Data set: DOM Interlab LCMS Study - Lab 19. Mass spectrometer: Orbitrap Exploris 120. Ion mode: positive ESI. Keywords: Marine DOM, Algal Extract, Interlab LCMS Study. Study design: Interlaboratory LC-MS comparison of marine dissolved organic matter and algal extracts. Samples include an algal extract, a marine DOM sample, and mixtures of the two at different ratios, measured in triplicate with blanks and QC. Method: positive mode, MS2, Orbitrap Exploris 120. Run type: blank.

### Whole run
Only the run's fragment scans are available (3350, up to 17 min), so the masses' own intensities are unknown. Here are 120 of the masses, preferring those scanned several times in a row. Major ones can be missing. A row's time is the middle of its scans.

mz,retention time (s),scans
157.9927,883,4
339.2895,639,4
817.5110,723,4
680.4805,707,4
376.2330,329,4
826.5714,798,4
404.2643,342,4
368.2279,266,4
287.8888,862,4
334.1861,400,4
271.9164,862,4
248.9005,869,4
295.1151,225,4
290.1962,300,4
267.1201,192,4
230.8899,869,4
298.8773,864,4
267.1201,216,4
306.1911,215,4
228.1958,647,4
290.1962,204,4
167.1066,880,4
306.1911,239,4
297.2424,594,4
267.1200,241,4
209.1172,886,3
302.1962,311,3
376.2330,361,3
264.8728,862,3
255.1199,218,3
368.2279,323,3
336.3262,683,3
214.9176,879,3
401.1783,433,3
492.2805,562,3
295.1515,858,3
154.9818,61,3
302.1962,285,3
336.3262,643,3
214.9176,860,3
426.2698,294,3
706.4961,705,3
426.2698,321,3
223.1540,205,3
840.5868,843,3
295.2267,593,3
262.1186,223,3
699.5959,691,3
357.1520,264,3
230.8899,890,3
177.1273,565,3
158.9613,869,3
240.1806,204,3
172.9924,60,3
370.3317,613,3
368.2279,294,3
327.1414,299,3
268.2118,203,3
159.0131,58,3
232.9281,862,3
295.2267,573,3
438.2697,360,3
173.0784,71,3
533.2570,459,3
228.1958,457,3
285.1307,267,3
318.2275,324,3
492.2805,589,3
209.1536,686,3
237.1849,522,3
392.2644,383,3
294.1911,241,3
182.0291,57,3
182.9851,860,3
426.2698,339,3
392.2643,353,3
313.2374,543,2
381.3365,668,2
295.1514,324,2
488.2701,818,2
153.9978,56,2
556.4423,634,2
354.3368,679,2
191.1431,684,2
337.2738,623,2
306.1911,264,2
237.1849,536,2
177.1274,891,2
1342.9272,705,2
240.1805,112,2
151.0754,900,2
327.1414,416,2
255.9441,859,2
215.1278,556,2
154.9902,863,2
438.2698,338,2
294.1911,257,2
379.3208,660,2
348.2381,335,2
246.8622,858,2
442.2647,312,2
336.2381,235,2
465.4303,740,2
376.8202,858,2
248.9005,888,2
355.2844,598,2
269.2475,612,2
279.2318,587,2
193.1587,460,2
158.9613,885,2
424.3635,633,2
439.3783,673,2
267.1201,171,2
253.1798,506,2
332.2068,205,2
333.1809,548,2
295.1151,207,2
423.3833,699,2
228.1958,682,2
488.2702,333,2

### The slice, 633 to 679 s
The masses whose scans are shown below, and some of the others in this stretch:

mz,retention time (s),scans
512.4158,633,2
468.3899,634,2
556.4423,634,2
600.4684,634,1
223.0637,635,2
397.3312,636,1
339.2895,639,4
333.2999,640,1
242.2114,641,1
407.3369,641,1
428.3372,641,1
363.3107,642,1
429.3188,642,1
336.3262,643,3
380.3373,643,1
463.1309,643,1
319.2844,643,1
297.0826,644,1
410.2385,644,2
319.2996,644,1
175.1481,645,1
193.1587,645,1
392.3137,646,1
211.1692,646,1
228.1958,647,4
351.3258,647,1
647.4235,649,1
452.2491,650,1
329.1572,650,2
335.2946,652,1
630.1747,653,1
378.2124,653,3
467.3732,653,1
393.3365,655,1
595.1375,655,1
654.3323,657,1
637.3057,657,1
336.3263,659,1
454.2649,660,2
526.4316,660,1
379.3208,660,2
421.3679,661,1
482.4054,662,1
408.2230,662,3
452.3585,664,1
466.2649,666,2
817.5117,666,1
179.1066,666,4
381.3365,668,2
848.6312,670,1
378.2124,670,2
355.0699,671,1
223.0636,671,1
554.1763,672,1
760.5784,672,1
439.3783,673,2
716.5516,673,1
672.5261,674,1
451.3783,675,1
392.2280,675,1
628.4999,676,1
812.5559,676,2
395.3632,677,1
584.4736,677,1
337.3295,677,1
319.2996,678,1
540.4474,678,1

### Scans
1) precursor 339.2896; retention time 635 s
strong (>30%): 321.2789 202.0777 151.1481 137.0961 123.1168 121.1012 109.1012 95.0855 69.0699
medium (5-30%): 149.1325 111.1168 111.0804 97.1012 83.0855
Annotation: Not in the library, but it fragments like FA 18:1 offset by +56.0262 = +C3H4O. That gives C21H38O3 ([M+H]+). Treat the relationship as a lead only.
Peaks: 69.0699 C5H9+; 83.0855 C6H11+; 95.0855 C7H11+; 97.1012 C7H13+; 109.1012 C8H13+; 111.0804 C7H11O+; 111.1168 C8H15+; 149.1325 C11H17+; 151.1481 C11H19+; 321.2789 C21H37O2+ (H2O lost)

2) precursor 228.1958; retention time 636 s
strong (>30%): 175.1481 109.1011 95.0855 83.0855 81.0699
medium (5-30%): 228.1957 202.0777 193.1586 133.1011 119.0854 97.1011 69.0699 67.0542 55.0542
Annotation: The ion is C13H26NO2+. Confidence 1.00. Likely class: Fatty Acyls.
Peaks: 55.0542 C4H7+; 67.0542 C5H7+; 69.0699 C5H9+; 81.0699 C6H9+; 83.0855 C6H11+; 95.0855 C7H11+; 97.1011 C7H13+; 109.1011 C8H13+; 119.0854 C9H11+; 133.1011 C10H13+; 175.1481 C13H19+ (2 H2O + NH3 lost); 193.1586 C13H21O+ (H2O + NH3 lost); 228.1957 C13H26NO2+ (precursor)

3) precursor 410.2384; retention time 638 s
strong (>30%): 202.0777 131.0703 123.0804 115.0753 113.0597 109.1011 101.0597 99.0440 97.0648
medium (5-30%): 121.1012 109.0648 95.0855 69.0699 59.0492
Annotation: Likely formula C18H32O9 ([M+NH4]+, ion C18H36NO9+). Confidence 0.89.
Peaks: 59.0492 C3H7O+; 69.0699 C5H9+; 95.0855 C7H11+; 97.0648 C6H9O+; 99.0440 C5H7O2+; 101.0597 C5H9O2+; 109.0648 C7H9O+; 109.1011 C8H13+; 113.0597 C6H9O2+; 115.0753 C6H11O2+; 131.0703 C6H11O3+

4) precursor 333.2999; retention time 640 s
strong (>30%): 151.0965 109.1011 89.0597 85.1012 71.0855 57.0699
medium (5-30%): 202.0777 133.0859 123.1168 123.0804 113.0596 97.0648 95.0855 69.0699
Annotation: Tentatively 2-[2-(2-tridecoxyethoxy)ethoxy]ethanol, CCCCCCCCCCCCCOCCOCCOCCO or a related isomer (C19H40O4, [M+H]+). Confidence 0.51.
Peaks: 57.0699 C4H9+; 69.0699 C5H9+; 71.0855 C5H11+; 85.1012 C6H13+; 95.0855 C7H11+; 97.0648 C6H9O+; 109.1011 C8H13+; 113.0596 C6H9O2+; 151.0965 C6H15O4+
Candidates for C19H40O4 [M+H]+, with the chance of each: 2-[2-(2-tridecoxyethoxy)ethoxy]ethanol, CCCCCCCCCCCCCOCCOCCOCCO 0.37; none of these 0.63

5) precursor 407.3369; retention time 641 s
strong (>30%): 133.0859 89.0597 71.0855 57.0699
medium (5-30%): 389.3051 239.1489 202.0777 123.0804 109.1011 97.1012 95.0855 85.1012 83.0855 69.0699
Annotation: Tentative: Laureth-5 (C22H46O6, [M+H]+), CCCCCCCCCCCCOCCOCCOCCOCCOCCO, or a close isomer. The spectrum does not place double bonds or branches.
Peaks: 57.0699 C4H9+; 69.0699 C5H9+; 71.0855 C5H11+; 83.0855 C6H11+; 85.1012 C6H13+; 97.1012 C7H13+; 239.1489 C10H23O6+

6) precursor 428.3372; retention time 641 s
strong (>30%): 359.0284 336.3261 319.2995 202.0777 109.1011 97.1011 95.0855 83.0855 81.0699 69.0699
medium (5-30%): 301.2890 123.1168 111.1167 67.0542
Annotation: Ion formula probably C24H46NO5+. Confidence 0.61.
Peaks: 67.0542 C5H7+; 69.0699 C5H9+; 81.0699 C6H9+; 83.0855 C6H11+; 95.0855 C7H11+; 97.1011 C7H13+; 109.1011 C8H13+; 111.1167 C8H15+; 301.2890 C22H37+; 319.2995 C22H39O+; 336.3261 C22H42NO+ (C2H4O4 lost)

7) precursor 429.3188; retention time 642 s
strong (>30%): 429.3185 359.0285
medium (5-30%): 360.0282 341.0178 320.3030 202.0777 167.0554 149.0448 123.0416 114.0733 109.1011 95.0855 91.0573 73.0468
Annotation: Comes out with scan 5, and together they fit one molecule, C22H46O6, as [M+H]+ there and [M+Na]+ here. That would make the ion C22H46NaO6+.

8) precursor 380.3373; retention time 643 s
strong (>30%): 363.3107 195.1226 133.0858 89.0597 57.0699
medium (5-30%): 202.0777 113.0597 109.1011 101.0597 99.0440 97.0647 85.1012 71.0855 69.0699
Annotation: [M+NH4]+ of C20H42O5; probably 3,6,9,12-Tetraoxatetracosan-1-ol, CCCCCCCCCCCCOCCOCCOCCOCCO or a near isomer. Confidence 0.71. Likely class: Organooxygen compounds.
Peaks: 57.0699 C4H9+; 69.0699 C5H9+; 71.0855 C5H11+; 85.1012 C6H13+; 97.0647 C6H9O+; 99.0440 C5H7O2+; 101.0597 C5H9O2+; 109.1011 C8H13+; 113.0597 C6H9O2+; 195.1226 C8H19O5+; 363.3107 C20H43O5+ (NH3 lost)

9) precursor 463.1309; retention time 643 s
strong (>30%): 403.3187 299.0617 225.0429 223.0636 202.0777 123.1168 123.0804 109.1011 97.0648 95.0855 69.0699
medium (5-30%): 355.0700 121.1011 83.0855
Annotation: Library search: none. Formula: undetermined. Small ions: 109.1011 C8H13+, 97.0648 C6H9O+, 95.0855 C7H11+, 83.0855 C6H11+, 69.0699 C5H9+.

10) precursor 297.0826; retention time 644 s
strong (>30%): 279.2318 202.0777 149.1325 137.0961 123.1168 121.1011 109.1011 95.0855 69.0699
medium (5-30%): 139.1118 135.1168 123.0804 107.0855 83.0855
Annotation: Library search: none. Formula: undetermined. Small ions: 107.0855 C8H11+, 95.0855 C7H11+, 83.0855 C6H11+, 69.0699 C5H9+.

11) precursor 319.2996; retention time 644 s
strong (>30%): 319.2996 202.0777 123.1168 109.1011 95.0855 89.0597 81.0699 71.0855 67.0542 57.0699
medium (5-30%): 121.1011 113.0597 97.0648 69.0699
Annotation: Ion formula probably C22H39O+. Confidence 0.82.
Peaks: 57.0699 C4H9+; 67.0542 C5H7+; 69.0699 C5H9+; 71.0855 C5H11+; 81.0699 C6H9+; 95.0855 C7H11+; 97.0648 C6H9O+; 109.1011 C8H13+; 319.2996 C22H39O+ (precursor)

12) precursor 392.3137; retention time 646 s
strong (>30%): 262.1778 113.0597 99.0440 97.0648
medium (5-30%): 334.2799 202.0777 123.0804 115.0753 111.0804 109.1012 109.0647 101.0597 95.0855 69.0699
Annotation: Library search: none. Tentative formulas, best first: C22H43NNaO3+, score 0.10. Small ions: 115.0753 C6H11O2+, 113.0597 C6H9O2+, 111.0804 C7H11O+, 109.1012 C8H13+, 109.0647 C7H9O+, 101.0597 C5H9O2+, 99.0440 C5H7O2+, 97.0648 C6H9O+, 95.0855 C7H11+, 69.0699 C5H9+.

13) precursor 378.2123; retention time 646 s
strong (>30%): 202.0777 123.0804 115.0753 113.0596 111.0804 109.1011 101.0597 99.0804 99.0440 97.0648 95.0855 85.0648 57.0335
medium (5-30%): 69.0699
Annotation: Likely formula C17H28O8 ([M+NH4]+, ion C17H32NO8+). Confidence 0.86.
Peaks: 57.0335 C3H5O+; 69.0699 C5H9+; 85.0648 C5H9O+; 95.0855 C7H11+; 97.0648 C6H9O+; 99.0440 C5H7O2+; 99.0804 C6H11O+; 101.0597 C5H9O2+; 109.1011 C8H13+; 111.0804 C7H11O+; 113.0596 C6H9O2+; 115.0753 C6H11O2+
Candidates for C17H28O8 [M+NH4]+, with the chance of each: C(OCC(COCC1CO1)(COCC1CO1)COCC1CO1)C1CO1 0.13; none of these 0.87

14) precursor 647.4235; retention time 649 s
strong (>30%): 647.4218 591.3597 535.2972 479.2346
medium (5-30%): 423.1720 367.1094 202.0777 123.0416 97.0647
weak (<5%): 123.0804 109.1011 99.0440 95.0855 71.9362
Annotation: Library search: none. Formula: undetermined. Mass differences fit C4H8 to 591.3597. Small ions: 109.1011 C8H13+, 99.0440 C5H7O2+, 97.0647 C6H9O+, 95.0855 C7H11+.

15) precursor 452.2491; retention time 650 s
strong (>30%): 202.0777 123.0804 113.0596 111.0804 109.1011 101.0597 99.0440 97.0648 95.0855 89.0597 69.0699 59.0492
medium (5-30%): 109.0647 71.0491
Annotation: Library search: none. Formula: undetermined. Small ions: 113.0596 C6H9O2+, 111.0804 C7H11O+, 109.1011 C8H13+, 109.0647 C7H9O+, 101.0597 C5H9O2+, 99.0440 C5H7O2+, 97.0648 C6H9O+, 95.0855 C7H11+, 89.0597 C4H9O2+, 71.0491 C4H7O+, 69.0699 C5H9+, 59.0492 C3H7O+.

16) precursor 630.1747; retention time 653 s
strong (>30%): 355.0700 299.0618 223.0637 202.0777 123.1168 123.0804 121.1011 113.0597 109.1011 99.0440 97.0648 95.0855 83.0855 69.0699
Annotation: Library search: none. Formula: undetermined. Small ions: 113.0597 C6H9O2+, 109.1011 C8H13+, 99.0440 C5H7O2+, 97.0648 C6H9O+, 95.0855 C7H11+, 83.0855 C6H11+, 69.0699 C5H9+.

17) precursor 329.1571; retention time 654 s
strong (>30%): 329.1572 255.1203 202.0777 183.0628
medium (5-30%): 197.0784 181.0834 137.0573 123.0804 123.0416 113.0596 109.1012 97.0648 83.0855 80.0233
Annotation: Likely formula C14H26O7 ([M+Na]+, ion C14H26NaO7+). Confidence 0.81.
Peaks: 83.0855 C6H11+; 97.0648 C6H9O+; 109.1012 C8H13+; 113.0596 C6H9O2+; 123.0416 C5H8NaO2+; 137.0573 C6H10NaO2+; 181.0834 C8H14NaO3+; 183.0628 C7H12NaO4+; 197.0784 C8H14NaO4+; 255.1203 C11H20NaO5+ (C3H6O2 lost); 329.1572 C14H26NaO7+ (precursor)

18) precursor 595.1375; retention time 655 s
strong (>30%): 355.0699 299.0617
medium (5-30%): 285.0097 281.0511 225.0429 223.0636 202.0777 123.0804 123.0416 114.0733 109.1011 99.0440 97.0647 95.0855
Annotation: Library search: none. Formula: undetermined. Small ions: 109.1011 C8H13+, 99.0440 C5H7O2+, 97.0647 C6H9O+, 95.0855 C7H11+.

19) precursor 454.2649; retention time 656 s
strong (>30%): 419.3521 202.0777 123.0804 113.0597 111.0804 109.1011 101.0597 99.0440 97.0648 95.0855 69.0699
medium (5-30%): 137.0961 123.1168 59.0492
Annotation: Likely formula C20H36O10 ([M+NH4]+, ion C20H40NO10+). Confidence 0.83.
Peaks: 59.0492 C3H7O+; 69.0699 C5H9+; 95.0855 C7H11+; 97.0648 C6H9O+; 99.0440 C5H7O2+; 101.0597 C5H9O2+; 109.1011 C8H13+; 111.0804 C7H11O+; 113.0597 C6H9O2+

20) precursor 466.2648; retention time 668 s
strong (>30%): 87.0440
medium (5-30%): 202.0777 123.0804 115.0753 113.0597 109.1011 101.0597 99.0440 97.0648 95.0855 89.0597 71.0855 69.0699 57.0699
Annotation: Likely formula C21H36O10 ([M+NH4]+, ion C21H40NO10+). Confidence 0.73.
Peaks: 57.0699 C4H9+; 69.0699 C5H9+; 71.0855 C5H11+; 87.0440 C4H7O2+; 89.0597 C4H9O2+; 95.0855 C7H11+; 97.0648 C6H9O+; 99.0440 C5H7O2+; 101.0597 C5H9O2+; 109.1011 C8H13+; 113.0597 C6H9O2+; 115.0753 C6H11O2+

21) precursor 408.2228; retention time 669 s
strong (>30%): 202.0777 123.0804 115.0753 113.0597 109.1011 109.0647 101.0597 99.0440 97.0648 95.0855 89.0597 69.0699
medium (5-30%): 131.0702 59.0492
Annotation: Likely formula C18H30O9 ([M+NH4]+, ion C18H34NO9+). Confidence 0.95.
Peaks: 59.0492 C3H7O+; 69.0699 C5H9+; 89.0597 C4H9O2+; 95.0855 C7H11+; 97.0648 C6H9O+; 99.0440 C5H7O2+; 101.0597 C5H9O2+; 109.0647 C7H9O+; 109.1011 C8H13+; 113.0597 C6H9O2+; 115.0753 C6H11O2+; 131.0702 C6H11O3+

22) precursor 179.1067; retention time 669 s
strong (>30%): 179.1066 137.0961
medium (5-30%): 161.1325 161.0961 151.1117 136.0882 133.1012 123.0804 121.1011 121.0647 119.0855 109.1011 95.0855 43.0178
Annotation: Likely formula C11H14O2 ([M+H]+, ion C11H15O2+). Confidence 0.82. Likely class: Organooxygen compounds.
Peaks: 43.0178 C2H3O+; 95.0855 C7H11+ (C4H4O2 lost); 109.1011 C8H13+ (C3H2O2 lost); 119.0855 C9H11+ (C2H4O2 lost); 121.0647 C8H9O+ (C3H6O lost); 133.1012 C10H13+ (CH2O2 lost); 136.0882 C9H12O+•; 151.1117 C10H15O+ (CO lost); 161.0961 C11H13O+ (H2O lost); 179.1066 C11H15O2+ (precursor)
Candidates for C11H14O2 [M+H]+, with the chance of each: 3-acetyl-2,4,4-trimethylcyclohexa-2,5-dien-1-one, CC(=O)C1=C(C)C(=O)C=CC1(C)C 0.16; 2,6-dimethyl-6-(2-oxopropyl)cyclohexa-2,4-dien-1-one, CC(=O)CC1(C)C=CC=C(C)C1=O 0.10; 5-acetyl-4,6,6-trimethylcyclohexa-2,4-dien-1-one, CC(=O)C1=C(C)C=CC(=O)C1(C)C 0.07; none of these 0.67

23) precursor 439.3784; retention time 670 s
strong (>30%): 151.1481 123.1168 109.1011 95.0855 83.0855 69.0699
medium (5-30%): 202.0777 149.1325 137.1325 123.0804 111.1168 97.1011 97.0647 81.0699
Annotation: Likely formula C27H50O4 ([M+H]+, ion C27H51O4+). Confidence 0.82.
Peaks: 69.0699 C5H9+; 81.0699 C6H9+; 83.0855 C6H11+; 95.0855 C7H11+; 97.0647 C6H9O+; 97.1011 C7H13+; 109.1011 C8H13+; 111.1168 C8H15+; 137.1325 C10H17+; 149.1325 C11H17+; 151.1481 C11H19+

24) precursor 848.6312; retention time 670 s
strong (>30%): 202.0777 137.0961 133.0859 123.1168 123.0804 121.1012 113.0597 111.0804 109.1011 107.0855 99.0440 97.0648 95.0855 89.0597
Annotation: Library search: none. Formula: undetermined. Small ions: 133.0859 C6H13O3+, 113.0597 C6H9O2+, 111.0804 C7H11O+, 109.1011 C8H13+, 107.0855 C8H11+, 99.0440 C5H7O2+, 97.0648 C6H9O+, 95.0855 C7H11+, 89.0597 C4H9O2+.

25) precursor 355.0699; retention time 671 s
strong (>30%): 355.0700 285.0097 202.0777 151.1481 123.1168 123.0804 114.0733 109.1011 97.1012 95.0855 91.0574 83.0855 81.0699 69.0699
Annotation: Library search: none. Formula: undetermined. Small ions: 151.1481 C11H19+, 109.1011 C8H13+, 97.1012 C7H13+, 95.0855 C7H11+, 83.0855 C6H11+, 81.0699 C6H9+, 69.0699 C5H9+.

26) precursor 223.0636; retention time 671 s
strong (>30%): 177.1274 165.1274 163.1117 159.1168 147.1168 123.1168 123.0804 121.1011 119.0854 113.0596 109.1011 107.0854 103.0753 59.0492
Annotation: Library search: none. Formula: undetermined. Small ions: 119.0854 C9H11+, 113.0596 C6H9O2+, 107.0854 C8H11+, 103.0753 C5H11O2+, 59.0492 C3H7O+.

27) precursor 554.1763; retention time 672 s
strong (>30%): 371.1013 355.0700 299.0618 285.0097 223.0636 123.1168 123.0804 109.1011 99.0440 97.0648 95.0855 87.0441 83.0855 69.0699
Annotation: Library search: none. Formula: undetermined. Small ions: 109.1011 C8H13+, 99.0440 C5H7O2+, 97.0648 C6H9O+, 95.0855 C7H11+, 87.0441 C4H7O2+, 83.0855 C6H11+, 69.0699 C5H9+.

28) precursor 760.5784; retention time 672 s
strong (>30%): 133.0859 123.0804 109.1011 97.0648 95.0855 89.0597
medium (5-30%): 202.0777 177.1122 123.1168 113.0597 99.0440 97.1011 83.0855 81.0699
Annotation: Ion formula probably C38H82NO13+. The call may need more than this one scan. Confidence 0.63.
Peaks: 81.0699 C6H9+; 83.0855 C6H11+; 89.0597 C4H9O2+; 95.0855 C7H11+; 97.0648 C6H9O+; 97.1011 C7H13+; 99.0440 C5H7O2+; 109.1011 C8H13+; 113.0597 C6H9O2+; 133.0859 C6H13O3+; 177.1122 C8H17O4+
Candidates for C38H78O13 [M+NH4]+, with the chance of each: CCCCCCCCCCCCCCOCCOCCOCCOCCOCCOCCOCCOCCOCCOCCOCCOCCO 0.26; none of these 0.74

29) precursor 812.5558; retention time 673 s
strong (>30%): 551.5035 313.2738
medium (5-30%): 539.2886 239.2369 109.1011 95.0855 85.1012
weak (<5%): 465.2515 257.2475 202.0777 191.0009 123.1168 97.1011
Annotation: Fragments are those of a sulfoquinovosyldiacylglycerol. Mass fits SQDG 16:0_16:0, C41H78O12S, as [M+NH4]+. The spectrum gives chain length, not branching or attachment site.
Peaks: 85.1012 C6H13+; 95.0855 C7H11+; 109.1011 C8H13+; 239.2369 C16H31O+; 313.2738 C19H37O3+; 539.2886 C25H47O10S+; 551.5035 C35H67O4+

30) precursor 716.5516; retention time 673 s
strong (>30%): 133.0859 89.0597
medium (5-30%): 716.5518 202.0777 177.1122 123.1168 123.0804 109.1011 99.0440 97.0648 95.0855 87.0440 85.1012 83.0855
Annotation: Likely formula C36H74O12 ([M+NH4]+, ion C36H78NO12+). Confidence 0.75.
Peaks: 83.0855 C6H11+; 85.1012 C6H13+; 87.0440 C4H7O2+; 89.0597 C4H9O2+; 95.0855 C7H11+; 97.0648 C6H9O+; 99.0440 C5H7O2+; 109.1011 C8H13+; 133.0859 C6H13O3+; 177.1122 C8H17O4+; 716.5518 C36H78NO12+ (precursor)
Candidates for C36H74O12 [M+NH4]+, with the chance of each: CCCCCCCCCCCCCCOCCOCCOCCOCCOCCOCCOCCOCCOCCOCCOCCO 0.14; none of these 0.86

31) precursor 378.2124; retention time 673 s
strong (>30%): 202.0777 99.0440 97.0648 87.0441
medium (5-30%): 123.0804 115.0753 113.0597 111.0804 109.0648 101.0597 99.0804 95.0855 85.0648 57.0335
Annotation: Likely formula C17H28O8 ([M+NH4]+, ion C17H32NO8+). Confidence 0.91.
Peaks: 57.0335 C3H5O+; 85.0648 C5H9O+; 87.0441 C4H7O2+; 95.0855 C7H11+; 97.0648 C6H9O+; 99.0440 C5H7O2+; 99.0804 C6H11O+; 101.0597 C5H9O2+; 109.0648 C7H9O+; 111.0804 C7H11O+; 113.0597 C6H9O2+; 115.0753 C6H11O2+
Candidates for C17H28O8 [M+NH4]+, with the chance of each: C(OCC(COCC1CO1)(COCC1CO1)COCC1CO1)C1CO1 0.24; none of these 0.76

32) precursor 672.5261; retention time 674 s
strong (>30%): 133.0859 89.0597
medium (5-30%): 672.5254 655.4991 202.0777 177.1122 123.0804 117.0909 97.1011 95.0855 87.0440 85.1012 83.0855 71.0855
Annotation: Tentatively CCCCCCCCCCCCCCOCCOCCOCCOCCOCCOCCOCCOCCOCCOCCO or a related isomer (C34H70O11, [M+NH4]+). Confidence 0.55. Likely class: Organooxygen compounds.
Peaks: 71.0855 C5H11+; 83.0855 C6H11+; 85.1012 C6H13+; 87.0440 C4H7O2+; 89.0597 C4H9O2+; 95.0855 C7H11+; 97.1011 C7H13+; 117.0909 C6H13O2+; 133.0859 C6H13O3+; 177.1122 C8H17O4+; 655.4991 C34H71O11+ (NH3 lost); 672.5254 C34H74NO11+ (precursor)

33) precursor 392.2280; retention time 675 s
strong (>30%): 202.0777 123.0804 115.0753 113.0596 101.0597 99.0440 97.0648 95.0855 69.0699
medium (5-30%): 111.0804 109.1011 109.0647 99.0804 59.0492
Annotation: Likely formula C18H30O8 ([M+NH4]+, ion C18H34NO8+). Confidence 0.82.
Peaks: 59.0492 C3H7O+; 69.0699 C5H9+; 95.0855 C7H11+; 97.0648 C6H9O+; 99.0440 C5H7O2+; 99.0804 C6H11O+; 101.0597 C5H9O2+; 109.0647 C7H9O+; 109.1011 C8H13+; 111.0804 C7H11O+; 113.0596 C6H9O2+; 115.0753 C6H11O2+

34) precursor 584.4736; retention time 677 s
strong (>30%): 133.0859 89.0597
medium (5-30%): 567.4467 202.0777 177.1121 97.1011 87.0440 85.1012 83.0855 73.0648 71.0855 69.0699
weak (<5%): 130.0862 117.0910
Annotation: Tentatively CCCCCCCCCCCCCCOCCOCCOCCOCCOCCOCCOCCOCCO or a related isomer (C30H62O9, [M+NH4]+). Confidence 0.53. Likely class: Organooxygen compounds. This scan alone may not settle the call.
Peaks: 69.0699 C5H9+; 71.0855 C5H11+; 73.0648 C4H9O+; 83.0855 C6H11+; 85.1012 C6H13+; 87.0440 C4H7O2+; 89.0597 C4H9O2+; 97.1011 C7H13+; 117.0910 C6H13O2+; 133.0859 C6H13O3+; 177.1121 C8H17O4+; 567.4467 C30H63O9+ (NH3 lost)

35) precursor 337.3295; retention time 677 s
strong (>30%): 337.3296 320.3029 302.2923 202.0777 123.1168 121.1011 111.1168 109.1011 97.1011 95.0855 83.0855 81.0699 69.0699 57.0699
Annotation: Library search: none. Formula: undetermined. Mass differences fit NH3 to 320.3029, H2O + NH3 to 302.2923. Small ions: 111.1168 C8H15+, 109.1011 C8H13+, 97.1011 C7H13+, 95.0855 C7H11+, 83.0855 C6H11+, 81.0699 C6H9+, 69.0699 C5H9+, 57.0699 C4H9+.

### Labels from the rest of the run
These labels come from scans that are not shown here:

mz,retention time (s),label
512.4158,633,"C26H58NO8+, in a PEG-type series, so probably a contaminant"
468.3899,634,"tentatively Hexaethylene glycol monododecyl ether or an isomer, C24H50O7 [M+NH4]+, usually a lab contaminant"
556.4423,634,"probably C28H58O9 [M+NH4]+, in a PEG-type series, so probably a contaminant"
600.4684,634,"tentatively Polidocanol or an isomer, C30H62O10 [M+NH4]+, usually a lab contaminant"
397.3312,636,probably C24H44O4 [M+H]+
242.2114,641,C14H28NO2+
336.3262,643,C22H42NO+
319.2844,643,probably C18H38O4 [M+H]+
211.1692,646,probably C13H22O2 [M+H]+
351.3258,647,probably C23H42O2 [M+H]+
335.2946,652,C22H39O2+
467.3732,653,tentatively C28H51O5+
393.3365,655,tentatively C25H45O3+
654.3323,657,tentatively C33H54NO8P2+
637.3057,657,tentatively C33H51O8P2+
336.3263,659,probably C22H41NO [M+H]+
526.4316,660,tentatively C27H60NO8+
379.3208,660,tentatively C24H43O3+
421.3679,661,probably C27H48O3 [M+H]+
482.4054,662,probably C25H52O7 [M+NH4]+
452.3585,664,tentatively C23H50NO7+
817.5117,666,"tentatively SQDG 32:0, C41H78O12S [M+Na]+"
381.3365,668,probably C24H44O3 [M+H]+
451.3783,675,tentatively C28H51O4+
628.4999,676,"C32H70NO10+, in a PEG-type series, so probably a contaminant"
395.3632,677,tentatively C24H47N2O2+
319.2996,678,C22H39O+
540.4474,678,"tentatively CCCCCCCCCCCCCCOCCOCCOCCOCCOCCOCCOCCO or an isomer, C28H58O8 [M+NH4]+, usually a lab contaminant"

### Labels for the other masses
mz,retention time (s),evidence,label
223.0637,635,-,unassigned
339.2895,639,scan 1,probably C21H38O3 [M+H]+
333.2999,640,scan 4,"tentatively 2-[2-(2-tridecoxyethoxy)ethoxy]ethanol or an isomer, C19H40O4 [M+H]+, usually a lab contaminant"
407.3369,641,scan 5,"tentatively Laureth-5 or an isomer, C22H46O6 [M+H]+, usually a lab contaminant"
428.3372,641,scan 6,tentatively C24H46NO5+
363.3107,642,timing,"probably [M+H]+ of the molecule that gives 380.3373 (likely 3,6,9,12-Tetraoxatetracosan-1-ol or an isomer), usually a lab contaminant"
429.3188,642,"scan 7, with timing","probably [M+Na]+ of the molecule that gives 407.3369 (tentatively Laureth-5 or an isomer), usually a lab contaminant"
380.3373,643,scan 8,"likely 3,6,9,12-Tetraoxatetracosan-1-ol or an isomer, C20H42O5 [M+NH4]+, usually a lab contaminant"
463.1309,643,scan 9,unassigned
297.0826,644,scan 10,unassigned
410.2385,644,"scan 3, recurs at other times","probably C18H32O9 [M+NH4]+ (perhaps background, or a peak's tail)"
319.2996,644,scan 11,tentatively C22H39O+
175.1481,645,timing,probably [M+H-2H2O]+ of the molecule that gives 211.1692 (C13H22O2)
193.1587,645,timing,probably [M+H-H2O]+ of the molecule that gives 211.1692 (C13H22O2)
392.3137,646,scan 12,unassigned
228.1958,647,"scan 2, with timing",probably [M+NH4]+ of the molecule that gives 211.1692 (C13H22O2)
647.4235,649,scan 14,unassigned
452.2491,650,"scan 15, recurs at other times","unassigned (perhaps background, or a peak's tail)"
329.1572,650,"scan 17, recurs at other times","probably C14H26O7 [M+Na]+ (perhaps background, or a peak's tail)"
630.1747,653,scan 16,unassigned
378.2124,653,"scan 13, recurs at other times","probably C17H28O8 [M+NH4]+ (perhaps background, or a peak's tail)"
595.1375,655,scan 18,unassigned
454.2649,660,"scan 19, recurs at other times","probably C20H36O10 [M+NH4]+ (perhaps background, or a peak's tail)"
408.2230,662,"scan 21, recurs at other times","probably C18H30O9 [M+NH4]+ (perhaps background, or a peak's tail)"
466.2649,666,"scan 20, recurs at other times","probably C21H36O10 [M+NH4]+ (perhaps background, or a peak's tail)"
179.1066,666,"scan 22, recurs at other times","probably C11H14O2 [M+H]+ (perhaps background, or a peak's tail)"
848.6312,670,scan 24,unassigned
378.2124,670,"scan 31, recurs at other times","probably C17H28O8 [M+NH4]+ (perhaps background, or a peak's tail)"
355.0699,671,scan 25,unassigned
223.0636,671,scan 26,unassigned
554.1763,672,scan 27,unassigned
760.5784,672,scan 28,"tentatively C38H82NO13+, in a PEG-type series, so probably a contaminant"
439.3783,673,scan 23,probably C27H50O4 [M+H]+
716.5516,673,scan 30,"probably C36H74O12 [M+NH4]+, in a PEG-type series, so probably a contaminant"
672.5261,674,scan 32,"tentatively CCCCCCCCCCCCCCOCCOCCOCCOCCOCCOCCOCCOCCOCCOCCO or an isomer, C34H70O11 [M+NH4]+, usually a lab contaminant"
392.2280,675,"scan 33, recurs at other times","probably C18H30O8 [M+NH4]+ (perhaps background, or a peak's tail)"
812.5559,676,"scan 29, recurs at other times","SQDG 16:0_16:0, C41H78O12S [M+NH4]+ (perhaps background, or a peak's tail)"
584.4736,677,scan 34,"tentatively CCCCCCCCCCCCCCOCCOCCOCCOCCOCCOCCOCCOCCO or an isomer, C30H62O9 [M+NH4]+, usually a lab contaminant"
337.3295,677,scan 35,unassigned

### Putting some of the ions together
- At 641 s, 2 masses probably come from one molecule, tentatively Laureth-5 or an isomer (C22H46O6), usually a lab contaminant: 407.3369 [M+H]+ and 429.3188 [M+Na]+.
- At 643 s, 2 masses probably come from one molecule, likely 3,6,9,12-Tetraoxatetracosan-1-ol or an isomer (C20H42O5), usually a lab contaminant: 380.3373 [M+NH4]+ and 363.3107 [M+H]+.
- At 646 s, 4 masses probably come from one molecule, C13H22O2: 211.1692 [M+H]+, 228.1958 [M+NH4]+, 193.1587 [M+H-H2O]+ and 175.1481 [M+H-2H2O]+.